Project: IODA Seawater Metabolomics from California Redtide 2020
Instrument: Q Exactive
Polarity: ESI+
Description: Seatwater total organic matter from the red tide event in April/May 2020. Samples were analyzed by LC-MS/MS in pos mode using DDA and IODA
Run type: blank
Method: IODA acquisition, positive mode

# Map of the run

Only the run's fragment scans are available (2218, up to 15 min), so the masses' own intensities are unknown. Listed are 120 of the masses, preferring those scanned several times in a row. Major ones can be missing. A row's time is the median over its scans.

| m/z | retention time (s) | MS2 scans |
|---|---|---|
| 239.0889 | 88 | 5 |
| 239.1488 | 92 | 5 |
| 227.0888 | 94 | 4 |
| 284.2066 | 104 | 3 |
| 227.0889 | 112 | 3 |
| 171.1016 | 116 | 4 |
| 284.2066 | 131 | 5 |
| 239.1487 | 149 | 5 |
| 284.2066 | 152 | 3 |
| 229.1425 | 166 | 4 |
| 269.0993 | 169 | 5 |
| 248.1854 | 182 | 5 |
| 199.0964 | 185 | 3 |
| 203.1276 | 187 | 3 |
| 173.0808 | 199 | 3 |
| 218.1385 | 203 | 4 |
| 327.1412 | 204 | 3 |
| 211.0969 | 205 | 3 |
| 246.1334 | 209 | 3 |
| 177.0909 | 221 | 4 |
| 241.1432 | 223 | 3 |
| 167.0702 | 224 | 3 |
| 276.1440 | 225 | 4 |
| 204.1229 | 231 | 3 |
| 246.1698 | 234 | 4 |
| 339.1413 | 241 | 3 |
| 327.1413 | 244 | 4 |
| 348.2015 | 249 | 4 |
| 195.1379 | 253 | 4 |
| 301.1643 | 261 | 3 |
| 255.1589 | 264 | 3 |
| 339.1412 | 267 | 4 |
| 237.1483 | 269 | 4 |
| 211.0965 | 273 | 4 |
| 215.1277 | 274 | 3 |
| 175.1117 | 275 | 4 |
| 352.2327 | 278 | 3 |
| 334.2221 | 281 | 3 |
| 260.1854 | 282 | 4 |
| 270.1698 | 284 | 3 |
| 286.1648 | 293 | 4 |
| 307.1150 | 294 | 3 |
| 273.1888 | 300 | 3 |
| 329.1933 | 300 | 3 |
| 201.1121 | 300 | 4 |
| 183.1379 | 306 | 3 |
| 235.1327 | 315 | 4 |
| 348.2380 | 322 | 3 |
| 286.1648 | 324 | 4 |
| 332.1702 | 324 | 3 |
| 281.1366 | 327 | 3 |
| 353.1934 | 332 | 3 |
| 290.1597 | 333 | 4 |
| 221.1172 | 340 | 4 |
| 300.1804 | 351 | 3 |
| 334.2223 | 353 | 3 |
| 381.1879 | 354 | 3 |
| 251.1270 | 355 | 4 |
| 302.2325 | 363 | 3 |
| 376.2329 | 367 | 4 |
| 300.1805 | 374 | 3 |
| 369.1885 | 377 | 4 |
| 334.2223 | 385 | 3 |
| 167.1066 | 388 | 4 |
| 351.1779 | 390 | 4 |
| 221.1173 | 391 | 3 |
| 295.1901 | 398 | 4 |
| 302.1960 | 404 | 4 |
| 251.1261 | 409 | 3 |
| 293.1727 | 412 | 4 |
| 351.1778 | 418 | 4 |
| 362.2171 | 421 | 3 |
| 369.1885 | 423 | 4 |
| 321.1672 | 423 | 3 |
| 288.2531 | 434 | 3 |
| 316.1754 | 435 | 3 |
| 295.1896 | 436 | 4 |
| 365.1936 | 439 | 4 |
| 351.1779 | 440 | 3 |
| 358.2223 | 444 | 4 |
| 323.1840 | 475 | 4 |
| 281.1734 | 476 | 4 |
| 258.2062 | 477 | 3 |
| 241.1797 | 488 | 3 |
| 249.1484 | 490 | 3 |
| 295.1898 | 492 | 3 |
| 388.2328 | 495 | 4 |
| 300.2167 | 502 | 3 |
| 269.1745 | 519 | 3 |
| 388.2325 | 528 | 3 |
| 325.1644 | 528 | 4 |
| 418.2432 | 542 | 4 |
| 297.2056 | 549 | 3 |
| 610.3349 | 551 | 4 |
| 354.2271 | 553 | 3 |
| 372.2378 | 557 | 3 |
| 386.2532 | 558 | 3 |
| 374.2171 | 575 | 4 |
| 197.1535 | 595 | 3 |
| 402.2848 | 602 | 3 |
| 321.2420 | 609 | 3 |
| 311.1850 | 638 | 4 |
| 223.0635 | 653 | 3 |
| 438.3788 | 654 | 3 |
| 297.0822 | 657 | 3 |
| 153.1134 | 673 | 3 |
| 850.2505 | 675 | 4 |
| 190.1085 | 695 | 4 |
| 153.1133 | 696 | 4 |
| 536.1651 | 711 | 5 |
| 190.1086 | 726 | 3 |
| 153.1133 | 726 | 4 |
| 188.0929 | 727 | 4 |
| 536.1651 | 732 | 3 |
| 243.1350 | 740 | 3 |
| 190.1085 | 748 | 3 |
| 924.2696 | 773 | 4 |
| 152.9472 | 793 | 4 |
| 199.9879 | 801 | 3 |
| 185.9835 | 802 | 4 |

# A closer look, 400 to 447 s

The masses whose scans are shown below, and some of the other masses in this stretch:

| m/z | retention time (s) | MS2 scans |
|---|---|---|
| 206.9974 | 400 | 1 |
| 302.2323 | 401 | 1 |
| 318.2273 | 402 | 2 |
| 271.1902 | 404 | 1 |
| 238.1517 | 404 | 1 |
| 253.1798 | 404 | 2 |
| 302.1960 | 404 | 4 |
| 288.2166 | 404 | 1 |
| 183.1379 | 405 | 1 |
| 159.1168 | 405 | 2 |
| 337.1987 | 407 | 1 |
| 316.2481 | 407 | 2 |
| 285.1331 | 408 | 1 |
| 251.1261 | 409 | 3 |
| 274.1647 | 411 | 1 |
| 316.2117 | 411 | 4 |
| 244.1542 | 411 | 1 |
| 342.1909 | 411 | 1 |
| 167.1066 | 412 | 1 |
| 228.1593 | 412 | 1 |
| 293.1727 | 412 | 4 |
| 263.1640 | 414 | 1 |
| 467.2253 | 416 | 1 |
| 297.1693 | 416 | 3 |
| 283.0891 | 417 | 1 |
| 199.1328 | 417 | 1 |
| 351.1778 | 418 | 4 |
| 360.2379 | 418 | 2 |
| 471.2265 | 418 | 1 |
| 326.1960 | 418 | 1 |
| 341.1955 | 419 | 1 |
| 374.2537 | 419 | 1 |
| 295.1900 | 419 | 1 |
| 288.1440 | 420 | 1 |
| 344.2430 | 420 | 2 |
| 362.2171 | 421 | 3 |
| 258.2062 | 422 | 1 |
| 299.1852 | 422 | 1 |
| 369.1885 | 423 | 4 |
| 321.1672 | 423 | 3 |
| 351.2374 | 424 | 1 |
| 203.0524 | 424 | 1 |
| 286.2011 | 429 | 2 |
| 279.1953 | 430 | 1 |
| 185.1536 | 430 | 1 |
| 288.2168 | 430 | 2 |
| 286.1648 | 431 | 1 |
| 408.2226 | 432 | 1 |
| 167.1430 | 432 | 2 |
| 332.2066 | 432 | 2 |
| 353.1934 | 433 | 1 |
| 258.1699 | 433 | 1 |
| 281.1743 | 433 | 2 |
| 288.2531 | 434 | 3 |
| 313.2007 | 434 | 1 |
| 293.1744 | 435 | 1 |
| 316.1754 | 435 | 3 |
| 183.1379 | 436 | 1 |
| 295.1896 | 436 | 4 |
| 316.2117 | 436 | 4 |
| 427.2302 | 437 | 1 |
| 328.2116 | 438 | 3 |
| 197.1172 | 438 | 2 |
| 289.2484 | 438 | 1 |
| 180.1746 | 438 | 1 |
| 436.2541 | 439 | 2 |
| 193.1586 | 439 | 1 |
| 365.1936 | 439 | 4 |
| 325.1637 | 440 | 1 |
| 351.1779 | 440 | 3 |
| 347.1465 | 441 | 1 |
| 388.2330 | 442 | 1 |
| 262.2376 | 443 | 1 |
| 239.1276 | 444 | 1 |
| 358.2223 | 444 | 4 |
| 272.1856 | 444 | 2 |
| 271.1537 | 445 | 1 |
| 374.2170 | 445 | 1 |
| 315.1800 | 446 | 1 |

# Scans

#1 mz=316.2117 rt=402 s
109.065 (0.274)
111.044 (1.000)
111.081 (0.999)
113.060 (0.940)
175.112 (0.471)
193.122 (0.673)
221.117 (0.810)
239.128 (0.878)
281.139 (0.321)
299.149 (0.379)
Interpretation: Likely formula C16H26O5 ([M+NH4]+, ion C16H30NO5+).
Annotated peaks: 109.065: C7H9O+; 111.044: C6H7O2+; 111.081: C7H11O+; 113.060: C6H9O2+; 221.117: C13H17O3+; 239.128: C13H19O4+

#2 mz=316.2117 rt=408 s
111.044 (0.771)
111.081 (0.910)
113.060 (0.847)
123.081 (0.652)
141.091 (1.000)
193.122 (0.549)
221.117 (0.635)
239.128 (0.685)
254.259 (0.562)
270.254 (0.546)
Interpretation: Likely formula C16H26O5 ([M+NH4]+, ion C16H30NO5+).
Annotated peaks: 111.044: C6H7O2+; 111.081: C7H11O+; 113.060: C6H9O2+; 141.091: C8H13O2+; 221.117: C13H17O3+; 239.128: C13H19O4+

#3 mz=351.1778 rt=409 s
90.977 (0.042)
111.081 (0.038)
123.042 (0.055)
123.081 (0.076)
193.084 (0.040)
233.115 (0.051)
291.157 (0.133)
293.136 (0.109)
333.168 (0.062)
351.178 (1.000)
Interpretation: Best ion formula, uncertain: C17H28NaO6+.
Annotated peaks: 111.081: C7H11O+; 123.042: C5H8NaO2+; 193.084: C9H14NaO3+; 233.115: C12H18NaO3+; 291.157: C15H24NaO4+; 293.136: C14H22NaO5+; 333.168: C17H26NaO5+; 351.178: C17H28NaO6+ precursor

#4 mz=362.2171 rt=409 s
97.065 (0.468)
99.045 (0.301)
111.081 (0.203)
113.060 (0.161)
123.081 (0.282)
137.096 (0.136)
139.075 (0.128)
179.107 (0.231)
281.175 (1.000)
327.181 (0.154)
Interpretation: Likely formula C17H28O7 ([M+NH4]+, ion C17H32NO7+).
Annotated peaks: 97.065: C6H9O+; 99.045: C5H7O2+; 111.081: C7H11O+; 113.060: C6H9O2+; 179.107: C11H15O2+; 281.175: C16H25O4+; 327.181: C17H27O6+

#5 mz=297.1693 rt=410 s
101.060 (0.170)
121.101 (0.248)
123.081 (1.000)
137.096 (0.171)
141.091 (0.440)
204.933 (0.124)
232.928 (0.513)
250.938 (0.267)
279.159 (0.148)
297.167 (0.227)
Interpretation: Composition C16H25O5+; not identified further.
Annotated peaks: 101.060: C5H9O2+; 141.091: C8H13O2+; 279.159: C16H23O4+; 297.167: C16H25O5+ precursor

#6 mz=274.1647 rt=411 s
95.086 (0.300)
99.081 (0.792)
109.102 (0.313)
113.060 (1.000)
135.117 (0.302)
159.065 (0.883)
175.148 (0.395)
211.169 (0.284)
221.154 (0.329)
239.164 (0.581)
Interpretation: Likely formula C13H20O5 ([M+NH4]+, ion C13H24NO5+).
Annotated peaks: 95.086: C7H11+; 99.081: C6H11O+; 109.102: C8H13+; 113.060: C6H9O2+; 135.117: C10H15+; 159.065: C7H11O4+

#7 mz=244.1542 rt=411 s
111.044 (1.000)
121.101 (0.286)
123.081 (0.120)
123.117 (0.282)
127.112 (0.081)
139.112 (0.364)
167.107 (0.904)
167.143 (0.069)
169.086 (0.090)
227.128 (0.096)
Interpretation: Composition C12H22NO4+; not identified further.
Annotated peaks: 111.044: C6H7O2+; 123.117: C9H15+; 127.112: C8H15O+; 139.112: C9H15O+; 167.107: C10H15O2+; 167.143: C11H19O+; 169.086: C9H13O3+; 227.128: C12H19O4+

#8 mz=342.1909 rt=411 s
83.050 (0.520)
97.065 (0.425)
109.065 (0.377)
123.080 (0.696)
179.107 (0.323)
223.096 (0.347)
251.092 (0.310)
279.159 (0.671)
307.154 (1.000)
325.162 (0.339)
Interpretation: Likely formula C17H24O6 ([M+NH4]+, ion C17H28NO6+).
Annotated peaks: 83.050: C5H7O+; 97.065: C6H9O+; 109.065: C7H9O+; 179.107: C11H15O2+; 223.096: C12H15O4+; 279.159: C16H23O4+; 307.154: C17H23O5+

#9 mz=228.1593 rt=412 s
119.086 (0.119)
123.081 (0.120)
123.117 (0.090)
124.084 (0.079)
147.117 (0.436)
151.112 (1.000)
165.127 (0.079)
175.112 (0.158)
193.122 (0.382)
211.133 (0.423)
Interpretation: Composition C12H22NO3+; not identified further.
Annotated peaks: 119.086: C9H11+; 123.117: C9H15+; 147.117: C11H15+; 151.112: C10H15O+; 165.127: C11H17O+; 175.112: C12H15O+; 193.122: C12H17O2+; 211.133: C12H19O3+

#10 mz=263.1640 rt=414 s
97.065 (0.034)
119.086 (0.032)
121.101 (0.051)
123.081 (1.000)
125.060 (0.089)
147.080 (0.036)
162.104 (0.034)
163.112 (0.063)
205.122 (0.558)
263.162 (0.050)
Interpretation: Best ion formula, uncertain: C16H23O3+. Another ion of the same compound would help confirm this.
Annotated peaks: 125.060: C7H9O2+; 163.112: C11H15O+; 205.122: C13H17O2+; 263.162: C16H23O3+ precursor

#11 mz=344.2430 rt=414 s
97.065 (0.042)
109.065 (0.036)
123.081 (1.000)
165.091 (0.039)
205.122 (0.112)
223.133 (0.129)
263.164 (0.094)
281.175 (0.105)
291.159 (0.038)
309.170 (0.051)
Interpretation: Composition C18H34NO5+; not identified further.
Annotated peaks: 97.065: C6H9O+; 263.164: C16H23O3+; 281.175: C16H25O4+

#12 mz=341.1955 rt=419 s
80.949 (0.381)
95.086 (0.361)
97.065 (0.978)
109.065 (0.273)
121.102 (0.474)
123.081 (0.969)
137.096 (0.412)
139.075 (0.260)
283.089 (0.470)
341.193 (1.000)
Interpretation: Formula candidates: C18H29O6+, score 0.83. Assuming C18H29O6+: peaks explained: 109.065 C7H9O+, 97.065 C6H9O+, 95.086 C7H11+. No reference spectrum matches.

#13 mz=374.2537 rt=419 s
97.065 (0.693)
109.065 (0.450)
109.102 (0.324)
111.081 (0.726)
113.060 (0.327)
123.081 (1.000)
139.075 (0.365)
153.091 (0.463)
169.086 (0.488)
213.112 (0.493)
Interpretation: Likely formula C19H32O6 ([M+NH4]+, ion C19H36NO6+).
Annotated peaks: 97.065: C6H9O+; 109.065: C7H9O+; 109.102: C8H13+; 111.081: C7H11O+; 113.060: C6H9O2+; 153.091: C9H13O2+; 169.086: C9H13O3+

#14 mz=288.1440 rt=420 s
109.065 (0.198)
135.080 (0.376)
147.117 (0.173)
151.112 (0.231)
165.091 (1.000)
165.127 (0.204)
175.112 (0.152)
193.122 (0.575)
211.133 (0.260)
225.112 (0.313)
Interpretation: Composition C13H22NO6+; not identified further.
Annotated peaks: 109.065: C7H9O+; 135.080: C9H11O+; 147.117: C11H15+; 151.112: C10H15O+; 165.091: C10H13O2+; 165.127: C11H17O+; 175.112: C12H15O+; 193.122: C12H17O2+; 211.133: C12H19O3+; 225.112: C12H17O4+

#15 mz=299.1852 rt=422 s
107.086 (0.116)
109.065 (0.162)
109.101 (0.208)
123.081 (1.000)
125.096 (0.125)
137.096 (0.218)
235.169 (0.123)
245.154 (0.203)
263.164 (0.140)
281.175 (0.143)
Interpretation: Composition C16H27O5+; not identified further.
Annotated peaks: 107.086: C8H11+; 109.065: C7H9O+; 109.101: C8H13+; 125.096: C8H13O+; 235.169: C15H23O2+; 245.154: C16H21O2+; 263.164: C16H23O3+; 281.175: C16H25O4+

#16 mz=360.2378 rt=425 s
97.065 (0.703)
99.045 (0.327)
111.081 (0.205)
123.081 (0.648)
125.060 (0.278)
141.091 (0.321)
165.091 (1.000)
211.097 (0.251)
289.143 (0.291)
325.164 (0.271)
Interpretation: Likely formula C18H30O6 ([M+NH4]+, ion C18H34NO6+).
Annotated peaks: 97.065: C6H9O+; 99.045: C5H7O2+; 111.081: C7H11O+; 125.060: C7H9O2+; 141.091: C8H13O2+; 165.091: C10H13O2+

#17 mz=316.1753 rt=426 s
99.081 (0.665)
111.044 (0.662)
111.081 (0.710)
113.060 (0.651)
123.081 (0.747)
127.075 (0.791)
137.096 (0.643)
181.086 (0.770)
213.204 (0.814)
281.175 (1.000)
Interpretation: Composition C15H26NO6+; not identified further.
Annotated peaks: 99.081: C6H11O+; 111.044: C6H7O2+; 111.081: C7H11O+; 113.060: C6H9O2+; 127.075: C7H11O2+; 181.086: C10H13O3+

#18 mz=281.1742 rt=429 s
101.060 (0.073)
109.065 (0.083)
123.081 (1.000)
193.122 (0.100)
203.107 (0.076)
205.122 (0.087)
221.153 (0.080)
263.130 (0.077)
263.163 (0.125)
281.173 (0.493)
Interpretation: Composition C16H25O4+; not identified further.
Annotated peaks: 101.060: C5H9O2+; 109.065: C7H9O+; 193.122: C12H17O2+; 203.107: C13H15O2+; 205.122: C13H17O2+; 281.173: C16H25O4+ precursor

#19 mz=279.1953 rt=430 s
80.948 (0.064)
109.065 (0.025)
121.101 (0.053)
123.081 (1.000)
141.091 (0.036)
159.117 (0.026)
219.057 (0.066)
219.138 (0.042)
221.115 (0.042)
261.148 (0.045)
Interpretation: Formula candidates: C17H27O3+, score 0.62. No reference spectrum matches.

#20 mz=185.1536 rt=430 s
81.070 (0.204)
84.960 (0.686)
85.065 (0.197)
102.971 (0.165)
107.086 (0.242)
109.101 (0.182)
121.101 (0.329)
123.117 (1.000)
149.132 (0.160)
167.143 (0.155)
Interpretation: Likely formula C11H20O2 ([M+H]+, ion C11H21O2+).
Chance of each structure for C11H20O2 [M+H]+: 6% delta-Undecalactone, CCCCCCC1CCCC(=O)O1; 5% 1-(2-hydroxy-2,6,6-trimethylcyclohexyl)ethanone, CC(=O)C1C(C)(C)CCCC1(C)O; 89% something else
Annotated peaks: 81.070: C6H9+; 85.065: C5H9O+; 107.086: C8H11+; 109.101: C8H13+; 123.117: C9H15+; 149.132: C11H17+; 167.143: C11H19O+

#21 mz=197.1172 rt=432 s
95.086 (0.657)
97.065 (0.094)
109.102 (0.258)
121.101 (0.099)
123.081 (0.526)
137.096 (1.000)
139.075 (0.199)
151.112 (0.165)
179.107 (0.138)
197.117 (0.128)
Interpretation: Composition C11H17O3+; not identified further.
Annotated peaks: 95.086: C7H11+; 97.065: C6H9O+; 109.102: C8H13+; 151.112: C10H15O+; 179.107: C11H15O2+; 197.117: C11H17O3+ precursor

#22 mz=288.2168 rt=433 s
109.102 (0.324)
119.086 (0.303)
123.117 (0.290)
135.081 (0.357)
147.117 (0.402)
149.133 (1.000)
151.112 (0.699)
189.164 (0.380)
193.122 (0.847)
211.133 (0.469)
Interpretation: Likely formula C15H26O4 ([M+NH4]+, ion C15H30NO4+).
Annotated peaks: 109.102: C8H13+; 119.086: C9H11+; 123.117: C9H15+; 135.081: C9H11O+; 147.117: C11H15+; 149.133: C11H17+; 151.112: C10H15O+; 189.164: C14H21+; 193.122: C12H17O2+; 211.133: C12H19O3+

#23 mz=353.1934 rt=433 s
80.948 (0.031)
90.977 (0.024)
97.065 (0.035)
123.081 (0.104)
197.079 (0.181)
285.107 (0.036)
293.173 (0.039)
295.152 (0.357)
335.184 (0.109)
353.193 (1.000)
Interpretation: Likely formula C17H30O6 ([M+Na]+, ion C17H30NaO6+).
Annotated peaks: 97.065: C6H9O+; 197.079: C8H14NaO4+; 293.173: C15H26NaO4+; 295.152: C14H24NaO5+; 335.184: C17H28NaO5+; 353.193: C17H30NaO6+ precursor

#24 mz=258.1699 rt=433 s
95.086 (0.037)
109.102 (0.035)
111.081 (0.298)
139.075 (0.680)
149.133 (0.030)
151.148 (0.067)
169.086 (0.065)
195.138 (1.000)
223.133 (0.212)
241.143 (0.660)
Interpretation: Composition C13H24NO4+; not identified further.
Annotated peaks: 111.081: C7H11O+; 151.148: C11H19+; 169.086: C9H13O3+; 195.138: C12H19O2+; 223.133: C13H19O3+; 241.143: C13H21O4+

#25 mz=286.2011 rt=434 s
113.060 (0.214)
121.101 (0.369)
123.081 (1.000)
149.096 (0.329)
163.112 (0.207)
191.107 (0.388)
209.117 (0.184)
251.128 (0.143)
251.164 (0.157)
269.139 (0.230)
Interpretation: Likely formula C15H24O4 ([M+NH4]+, ion C15H28NO4+).
Annotated peaks: 113.060: C6H9O2+; 149.096: C10H13O+; 191.107: C12H15O2+; 209.117: C12H17O3+; 251.164: C15H23O3+

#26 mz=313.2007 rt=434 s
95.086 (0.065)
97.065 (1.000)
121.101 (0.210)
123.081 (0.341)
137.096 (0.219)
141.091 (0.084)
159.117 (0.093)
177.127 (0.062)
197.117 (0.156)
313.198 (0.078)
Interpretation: Appears at about the same time as scan 23, and together they fit one molecule, C17H30O6, as [M+Na]+ there and [M+H-H2O]+ here. The ion is then C17H29O5+.
Annotated peaks: 95.086: C7H11+; 97.065: C6H9O+; 141.091: C8H13O2+; 159.117: C12H15+; 177.127: C12H17O+; 197.117: C11H17O3+; 313.198: C17H29O5+ precursor

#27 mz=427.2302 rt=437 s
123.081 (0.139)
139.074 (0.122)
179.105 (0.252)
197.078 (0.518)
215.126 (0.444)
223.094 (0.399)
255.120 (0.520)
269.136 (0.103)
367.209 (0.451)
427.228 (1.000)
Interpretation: Neutral losses: C2H4O2 to 367.209. Formula candidates: C20H36NaO8+, score 0.22. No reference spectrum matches.

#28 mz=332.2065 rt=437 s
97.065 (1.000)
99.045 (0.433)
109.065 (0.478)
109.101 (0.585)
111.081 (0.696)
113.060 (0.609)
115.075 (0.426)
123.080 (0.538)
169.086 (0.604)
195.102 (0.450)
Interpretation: Composition C16H30NO6+; not identified further.
Annotated peaks: 97.065: C6H9O+; 99.045: C5H7O2+; 109.065: C7H9O+; 109.101: C8H13+; 111.081: C7H11O+; 113.060: C6H9O2+; 115.075: C6H11O2+; 169.086: C9H13O3+

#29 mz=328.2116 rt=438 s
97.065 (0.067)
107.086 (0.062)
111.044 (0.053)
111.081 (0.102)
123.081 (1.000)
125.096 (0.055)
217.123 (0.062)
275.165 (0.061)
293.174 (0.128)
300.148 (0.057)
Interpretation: Composition C17H30NO5+; not identified further.
Annotated peaks: 97.065: C6H9O+; 107.086: C8H11+; 111.044: C6H7O2+; 111.081: C7H11O+; 125.096: C8H13O+; 217.123: C14H17O2+; 275.165: C17H23O3+; 293.174: C17H25O4+

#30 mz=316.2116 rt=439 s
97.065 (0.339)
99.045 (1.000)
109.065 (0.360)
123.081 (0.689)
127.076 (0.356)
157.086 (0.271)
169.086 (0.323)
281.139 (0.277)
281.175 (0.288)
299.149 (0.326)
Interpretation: Likely formula C16H26O5 ([M+NH4]+, ion C16H30NO5+).
Annotated peaks: 97.065: C6H9O+; 99.045: C5H7O2+; 109.065: C7H9O+; 127.076: C7H11O2+; 157.086: C8H13O3+; 169.086: C9H13O3+; 281.175: C16H25O4+

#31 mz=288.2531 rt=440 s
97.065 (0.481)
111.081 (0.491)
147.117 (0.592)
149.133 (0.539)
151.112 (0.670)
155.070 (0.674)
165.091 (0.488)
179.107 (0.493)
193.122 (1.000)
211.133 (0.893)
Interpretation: No formula scored well. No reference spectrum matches.

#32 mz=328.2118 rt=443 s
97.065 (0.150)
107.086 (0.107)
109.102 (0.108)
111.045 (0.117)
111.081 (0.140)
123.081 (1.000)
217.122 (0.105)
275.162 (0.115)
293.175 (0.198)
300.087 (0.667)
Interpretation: Likely formula C17H26O5 ([M+NH4]+, ion C17H30NO5+).
Annotated peaks: 97.065: C6H9O+; 107.086: C8H11+; 109.102: C8H13+; 111.045: C6H7O2+; 111.081: C7H11O+; 217.122: C14H17O2+; 293.175: C17H25O4+

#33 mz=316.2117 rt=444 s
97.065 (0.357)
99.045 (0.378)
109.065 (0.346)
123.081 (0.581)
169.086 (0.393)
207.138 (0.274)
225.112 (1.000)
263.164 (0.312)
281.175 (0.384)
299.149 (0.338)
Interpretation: Likely formula C16H26O5 ([M+NH4]+, ion C16H30NO5+).
Annotated peaks: 97.065: C6H9O+; 99.045: C5H7O2+; 109.065: C7H9O+; 169.086: C9H13O3+; 207.138: C13H19O2+; 263.164: C16H23O3+; 281.175: C16H25O4+

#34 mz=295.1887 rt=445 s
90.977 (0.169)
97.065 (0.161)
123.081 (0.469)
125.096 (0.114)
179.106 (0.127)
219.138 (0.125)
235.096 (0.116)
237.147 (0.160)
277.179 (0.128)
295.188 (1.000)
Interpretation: Neutral losses: H2O to 277.179. Fragments with one fitting formula: 125.096 C8H13O+, 97.065 C6H9O+. No formula scored well. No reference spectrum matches.

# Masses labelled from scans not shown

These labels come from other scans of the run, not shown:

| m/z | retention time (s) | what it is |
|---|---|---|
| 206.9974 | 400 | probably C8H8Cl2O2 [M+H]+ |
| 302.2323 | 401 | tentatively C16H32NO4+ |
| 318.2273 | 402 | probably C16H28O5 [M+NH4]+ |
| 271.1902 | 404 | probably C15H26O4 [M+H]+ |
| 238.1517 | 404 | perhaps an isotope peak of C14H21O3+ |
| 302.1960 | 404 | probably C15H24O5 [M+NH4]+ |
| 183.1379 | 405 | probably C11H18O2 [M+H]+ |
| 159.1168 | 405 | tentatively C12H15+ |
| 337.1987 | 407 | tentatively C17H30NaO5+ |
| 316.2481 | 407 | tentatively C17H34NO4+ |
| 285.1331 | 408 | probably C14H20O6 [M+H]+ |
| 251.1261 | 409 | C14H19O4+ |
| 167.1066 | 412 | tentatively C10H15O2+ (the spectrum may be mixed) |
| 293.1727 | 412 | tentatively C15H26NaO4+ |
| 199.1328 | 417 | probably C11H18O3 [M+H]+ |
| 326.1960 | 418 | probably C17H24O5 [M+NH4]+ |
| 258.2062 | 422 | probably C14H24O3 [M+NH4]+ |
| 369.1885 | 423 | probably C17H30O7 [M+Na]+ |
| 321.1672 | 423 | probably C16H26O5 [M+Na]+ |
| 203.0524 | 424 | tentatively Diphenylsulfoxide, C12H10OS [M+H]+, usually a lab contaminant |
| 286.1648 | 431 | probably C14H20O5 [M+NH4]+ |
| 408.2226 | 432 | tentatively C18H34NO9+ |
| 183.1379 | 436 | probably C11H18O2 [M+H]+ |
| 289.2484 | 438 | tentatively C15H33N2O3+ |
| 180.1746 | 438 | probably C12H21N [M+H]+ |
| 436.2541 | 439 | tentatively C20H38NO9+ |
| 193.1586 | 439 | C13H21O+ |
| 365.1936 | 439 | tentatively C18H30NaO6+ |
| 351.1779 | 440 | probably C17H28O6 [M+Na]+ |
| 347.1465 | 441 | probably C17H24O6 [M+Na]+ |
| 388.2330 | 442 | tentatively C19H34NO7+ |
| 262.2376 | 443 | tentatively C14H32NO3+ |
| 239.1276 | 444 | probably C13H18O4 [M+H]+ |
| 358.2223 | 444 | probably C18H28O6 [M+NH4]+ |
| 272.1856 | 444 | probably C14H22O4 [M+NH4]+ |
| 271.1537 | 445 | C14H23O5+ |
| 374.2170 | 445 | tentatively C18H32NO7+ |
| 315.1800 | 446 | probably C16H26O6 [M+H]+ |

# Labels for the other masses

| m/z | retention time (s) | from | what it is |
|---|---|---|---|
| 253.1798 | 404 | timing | probably [M+H-H2O]+ of the molecule that gives 271.1902 (C15H26O4) |
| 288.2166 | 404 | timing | probably [M+NH4]+ of the molecule that gives 271.1902 (C15H26O4) |
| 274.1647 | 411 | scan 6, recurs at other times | probably C13H20O5 [M+NH4]+ (perhaps background, or a peak's tail) |
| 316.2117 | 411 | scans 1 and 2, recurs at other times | probably C16H26O5 [M+NH4]+ (perhaps background, or a peak's tail) |
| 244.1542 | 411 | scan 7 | C12H22NO4+ |
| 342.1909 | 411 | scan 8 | probably C17H24O6 [M+NH4]+ |
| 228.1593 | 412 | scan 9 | C12H22NO3+ |
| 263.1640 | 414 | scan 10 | tentatively C16H23O3+ |
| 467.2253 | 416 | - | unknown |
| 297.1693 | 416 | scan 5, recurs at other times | C16H25O5+ (perhaps background, or a peak's tail) |
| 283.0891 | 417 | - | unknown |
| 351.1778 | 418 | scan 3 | tentatively C17H28NaO6+ |
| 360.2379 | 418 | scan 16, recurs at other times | probably C18H30O6 [M+NH4]+ (perhaps background, or a peak's tail) |
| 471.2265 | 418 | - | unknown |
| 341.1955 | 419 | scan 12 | unknown |
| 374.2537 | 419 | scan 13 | probably C19H32O6 [M+NH4]+ |
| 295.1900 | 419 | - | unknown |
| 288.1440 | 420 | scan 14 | C13H22NO6+ |
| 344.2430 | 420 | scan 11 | C18H34NO5+ |
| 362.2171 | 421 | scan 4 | probably C17H28O7 [M+NH4]+ |
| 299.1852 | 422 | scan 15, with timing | probably [M+H]+ of the molecule that gives 321.1672 (C16H26O5) |
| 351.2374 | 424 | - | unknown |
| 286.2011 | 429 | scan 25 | probably C15H24O4 [M+NH4]+ |
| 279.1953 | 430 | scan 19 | unknown |
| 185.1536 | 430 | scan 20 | probably C11H20O2 [M+H]+ |
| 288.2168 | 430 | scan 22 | probably C15H26O4 [M+NH4]+ |
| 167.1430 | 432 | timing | probably [M+H-H2O]+ of the molecule that gives 185.1536 (C11H20O2) |
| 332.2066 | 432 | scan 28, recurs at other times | C16H30NO6+ (perhaps background, or a peak's tail) |
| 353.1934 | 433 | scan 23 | probably C17H30O6 [M+Na]+ |
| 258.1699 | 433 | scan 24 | C13H24NO4+ |
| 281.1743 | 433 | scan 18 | C16H25O4+ |
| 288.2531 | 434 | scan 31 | unknown |
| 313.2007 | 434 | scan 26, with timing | probably [M+H-H2O]+ of the molecule that gives 353.1934 (C17H30O6) |
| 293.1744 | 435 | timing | probably [M+H-H2O]+ of the molecule that gives 328.2116 (C17H26O5) |
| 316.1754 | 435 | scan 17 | C15H26NO6+ |
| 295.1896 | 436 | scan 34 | unknown |
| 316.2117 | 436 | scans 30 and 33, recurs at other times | probably C16H26O5 [M+NH4]+ (perhaps background, or a peak's tail) |
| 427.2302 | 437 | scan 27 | unknown |
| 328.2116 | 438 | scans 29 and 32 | probably C17H26O5 [M+NH4]+ |
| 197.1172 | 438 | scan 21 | C11H17O3+ |
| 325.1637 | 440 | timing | probably [M+H]+ of the molecule that gives 347.1465 (C17H24O6) |

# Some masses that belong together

- At 404 s, 3 masses probably come from one molecule, C15H26O4: 271.1902 [M+H]+, 288.2166 [M+NH4]+ and 253.1798 [M+H-H2O]+.
- At 423 s, 2 masses probably come from one molecule, C16H26O5: 321.1672 [M+Na]+ and 299.1852 [M+H]+.
- At 430 s, 2 masses probably come from one molecule, C11H20O2: 185.1536 [M+H]+ and 167.1430 [M+H-H2O]+.
- At 433 s, 2 masses probably come from one molecule, C17H30O6: 353.1934 [M+Na]+ and 313.2007 [M+H-H2O]+.
- At 438 s, 2 masses probably come from one molecule, C17H26O5: 328.2116 [M+NH4]+ and 293.1744 [M+H-H2O]+.
- At 441 s, 2 masses probably come from one molecule, C17H24O6: 347.1465 [M+Na]+ and 325.1637 [M+H]+.